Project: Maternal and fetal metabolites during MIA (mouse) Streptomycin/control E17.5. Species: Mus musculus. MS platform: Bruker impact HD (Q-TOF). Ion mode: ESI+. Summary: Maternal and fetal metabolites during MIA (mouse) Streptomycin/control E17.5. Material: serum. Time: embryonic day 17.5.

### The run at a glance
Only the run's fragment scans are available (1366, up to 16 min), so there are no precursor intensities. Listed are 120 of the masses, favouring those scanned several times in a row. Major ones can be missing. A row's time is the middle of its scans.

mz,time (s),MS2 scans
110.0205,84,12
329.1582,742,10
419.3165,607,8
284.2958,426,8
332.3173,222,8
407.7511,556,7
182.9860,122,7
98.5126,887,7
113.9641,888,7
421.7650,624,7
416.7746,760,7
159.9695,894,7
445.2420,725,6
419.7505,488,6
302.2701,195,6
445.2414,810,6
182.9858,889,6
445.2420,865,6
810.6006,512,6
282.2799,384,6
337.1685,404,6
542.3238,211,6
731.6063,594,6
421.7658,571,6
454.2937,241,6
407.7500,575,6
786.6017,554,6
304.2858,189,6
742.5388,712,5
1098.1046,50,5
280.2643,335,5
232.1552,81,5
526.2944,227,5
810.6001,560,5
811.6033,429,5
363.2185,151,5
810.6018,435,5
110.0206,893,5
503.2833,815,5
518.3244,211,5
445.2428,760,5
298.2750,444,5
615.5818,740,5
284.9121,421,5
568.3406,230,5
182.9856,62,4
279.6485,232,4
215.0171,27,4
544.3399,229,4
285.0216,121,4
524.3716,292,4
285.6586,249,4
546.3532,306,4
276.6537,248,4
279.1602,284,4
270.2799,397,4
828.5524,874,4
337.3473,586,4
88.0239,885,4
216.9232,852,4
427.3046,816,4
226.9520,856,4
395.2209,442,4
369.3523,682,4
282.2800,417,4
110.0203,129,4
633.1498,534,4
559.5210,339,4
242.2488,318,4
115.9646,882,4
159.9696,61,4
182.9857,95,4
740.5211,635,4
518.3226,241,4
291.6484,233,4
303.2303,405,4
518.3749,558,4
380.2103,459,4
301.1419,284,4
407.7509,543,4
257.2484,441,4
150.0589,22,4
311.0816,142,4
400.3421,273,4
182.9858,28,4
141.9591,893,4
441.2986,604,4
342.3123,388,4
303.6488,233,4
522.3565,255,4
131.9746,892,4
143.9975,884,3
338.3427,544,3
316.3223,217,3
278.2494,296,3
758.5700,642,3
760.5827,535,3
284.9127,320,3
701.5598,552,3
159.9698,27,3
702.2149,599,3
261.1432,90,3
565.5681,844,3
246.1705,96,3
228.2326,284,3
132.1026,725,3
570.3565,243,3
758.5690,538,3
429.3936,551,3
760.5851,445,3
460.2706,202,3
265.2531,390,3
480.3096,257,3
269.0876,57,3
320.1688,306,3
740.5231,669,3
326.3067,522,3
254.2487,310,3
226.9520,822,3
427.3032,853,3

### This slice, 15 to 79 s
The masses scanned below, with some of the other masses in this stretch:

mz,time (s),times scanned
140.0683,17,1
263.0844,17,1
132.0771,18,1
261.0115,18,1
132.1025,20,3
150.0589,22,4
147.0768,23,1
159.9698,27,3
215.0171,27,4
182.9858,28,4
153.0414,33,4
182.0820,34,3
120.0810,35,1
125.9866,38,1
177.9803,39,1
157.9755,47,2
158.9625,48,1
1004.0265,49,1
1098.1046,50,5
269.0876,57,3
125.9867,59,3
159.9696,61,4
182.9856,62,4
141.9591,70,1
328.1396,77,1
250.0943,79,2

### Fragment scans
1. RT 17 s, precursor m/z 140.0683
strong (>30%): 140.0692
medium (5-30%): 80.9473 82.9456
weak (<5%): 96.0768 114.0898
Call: The ion is C5H11NNaO2+. Another ion of the same compound would help confirm this.

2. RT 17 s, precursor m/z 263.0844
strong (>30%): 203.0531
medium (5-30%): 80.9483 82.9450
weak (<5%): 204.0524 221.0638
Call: Tentative formulas, best first: C13H15N2O2S+ 0.23. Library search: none.

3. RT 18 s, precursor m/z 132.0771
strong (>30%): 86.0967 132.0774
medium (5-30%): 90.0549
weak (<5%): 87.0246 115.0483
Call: The ion is C4H10N3O2+.

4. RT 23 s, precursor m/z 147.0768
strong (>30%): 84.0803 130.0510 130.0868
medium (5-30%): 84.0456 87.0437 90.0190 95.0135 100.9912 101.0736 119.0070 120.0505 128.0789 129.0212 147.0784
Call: Tentatively Glutamine, NC(=O)CCC(N)C(=O)O or a related isomer (C5H10N2O3, [M+H]+). Likely class: Carboxylic acids and derivatives.
Candidates for C5H10N2O3 [M+H]+, with the chance of each:
Glutamine, NC(=O)CCC(N)C(=O)O, p=0.47
none of these, p=0.53
Peak assignments:
84.0456: C4H6NO+
87.0437: C4H7O2+
90.0190: C2H4NO3+
130.0510: C5H8NO3+
147.0784: C5H11N2O3+ (precursor)

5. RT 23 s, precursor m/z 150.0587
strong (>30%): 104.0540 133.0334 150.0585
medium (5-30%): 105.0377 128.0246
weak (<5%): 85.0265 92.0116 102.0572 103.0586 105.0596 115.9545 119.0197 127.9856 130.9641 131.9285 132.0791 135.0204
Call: The ion is C5H12NO2S+. This scan alone may not settle the call.

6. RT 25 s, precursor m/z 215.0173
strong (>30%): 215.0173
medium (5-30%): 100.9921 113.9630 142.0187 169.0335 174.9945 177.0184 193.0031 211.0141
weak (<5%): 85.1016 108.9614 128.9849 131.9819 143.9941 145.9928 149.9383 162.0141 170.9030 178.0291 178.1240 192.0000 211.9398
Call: Ion formula probably C6H8NaO7+. Another ion of the same compound would help confirm this.

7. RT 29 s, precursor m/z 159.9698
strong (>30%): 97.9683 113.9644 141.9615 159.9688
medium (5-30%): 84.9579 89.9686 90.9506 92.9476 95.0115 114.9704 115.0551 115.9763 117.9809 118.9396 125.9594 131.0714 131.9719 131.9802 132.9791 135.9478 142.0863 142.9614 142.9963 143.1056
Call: Likely inorganic or metal-containing ion.

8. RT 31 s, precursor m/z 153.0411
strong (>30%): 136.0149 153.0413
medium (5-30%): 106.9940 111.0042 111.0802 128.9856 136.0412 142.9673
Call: Tentatively Oxypurinol, O=c1nc2[nH][nH]cc-2c(=O)[nH]1 (C5H4N4O2, [M+H]+).

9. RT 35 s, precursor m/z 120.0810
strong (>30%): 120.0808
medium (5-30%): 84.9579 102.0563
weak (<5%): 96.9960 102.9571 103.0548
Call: Ion formula probably C8H10N+.

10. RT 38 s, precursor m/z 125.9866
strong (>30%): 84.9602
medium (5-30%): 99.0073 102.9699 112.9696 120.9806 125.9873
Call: Reads as calcium adduct ion (CaC3H4NO2+). This scan alone may not settle the call.

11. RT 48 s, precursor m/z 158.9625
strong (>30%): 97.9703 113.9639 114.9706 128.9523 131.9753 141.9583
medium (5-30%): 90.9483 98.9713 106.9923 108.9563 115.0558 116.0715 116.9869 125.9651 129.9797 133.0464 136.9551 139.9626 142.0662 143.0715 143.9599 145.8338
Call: Likely salt cluster ion. This scan alone may not settle the call.

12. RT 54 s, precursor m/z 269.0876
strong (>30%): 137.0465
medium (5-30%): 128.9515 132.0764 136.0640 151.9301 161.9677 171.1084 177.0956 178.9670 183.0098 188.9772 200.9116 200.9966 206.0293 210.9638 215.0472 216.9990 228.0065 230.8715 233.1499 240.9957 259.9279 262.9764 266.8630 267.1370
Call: [M+H]+ of C10H12N4O5, probably Inosine, O=c1nc[nH]c2c1ncn2C1OC(CO)C(O)C1O. Likely class: Purine nucleosides. This scan alone may not settle the call.
Candidates for C10H12N4O5 [M+H]+, with the chance of each:
Inosine, O=c1nc[nH]c2c1ncn2C1OC(CO)C(O)C1O, p=0.84
none of these, p=0.16
Peak assignments:
132.0764: C4H10N3O2+
137.0465: C5H5N4O+ (*n1cnc2c(=O)nc[nH]c21)

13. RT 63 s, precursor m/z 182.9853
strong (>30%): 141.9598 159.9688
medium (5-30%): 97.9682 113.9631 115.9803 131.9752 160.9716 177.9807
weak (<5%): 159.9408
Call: Likely inorganic or metal-containing ion.

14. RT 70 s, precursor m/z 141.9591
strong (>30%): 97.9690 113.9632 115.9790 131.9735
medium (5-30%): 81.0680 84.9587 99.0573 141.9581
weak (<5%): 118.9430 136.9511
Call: Likely inorganic or metal-containing ion.

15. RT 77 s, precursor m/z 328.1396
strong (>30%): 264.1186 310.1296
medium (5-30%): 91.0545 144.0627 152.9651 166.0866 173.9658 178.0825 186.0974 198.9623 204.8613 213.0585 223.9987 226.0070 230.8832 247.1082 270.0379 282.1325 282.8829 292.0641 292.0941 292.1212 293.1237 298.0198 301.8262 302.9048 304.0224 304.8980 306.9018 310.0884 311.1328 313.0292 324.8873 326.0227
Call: Ion formula probably C15H22NO7+.

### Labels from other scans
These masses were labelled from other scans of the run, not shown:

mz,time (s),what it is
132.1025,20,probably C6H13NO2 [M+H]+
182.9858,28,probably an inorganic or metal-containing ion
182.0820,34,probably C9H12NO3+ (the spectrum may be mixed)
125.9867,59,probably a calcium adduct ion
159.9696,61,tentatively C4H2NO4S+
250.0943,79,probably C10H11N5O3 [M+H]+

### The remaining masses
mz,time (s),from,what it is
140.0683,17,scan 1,probably C5H11NNaO2+
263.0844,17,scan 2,no label
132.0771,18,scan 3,probably C4H10N3O2+
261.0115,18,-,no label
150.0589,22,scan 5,probably C5H12NO2S+
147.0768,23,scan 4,"tentatively Glutamine or an isomer, C5H10N2O3 [M+H]+"
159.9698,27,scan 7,probably an inorganic or metal-containing ion
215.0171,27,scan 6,tentatively C6H8NaO7+
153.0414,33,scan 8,"tentatively Oxypurinol, C5H4N4O2 [M+H]+"
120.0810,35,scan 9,tentatively C8H10N+
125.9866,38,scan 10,probably a calcium adduct ion
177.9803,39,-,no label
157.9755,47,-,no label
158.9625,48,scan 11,probably a salt cluster ion
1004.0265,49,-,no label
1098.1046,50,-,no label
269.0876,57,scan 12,"likely Inosine, C10H12N4O5 [M+H]+"
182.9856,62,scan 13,probably an inorganic or metal-containing ion
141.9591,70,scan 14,probably an inorganic or metal-containing ion
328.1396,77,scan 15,tentatively C15H22NO7+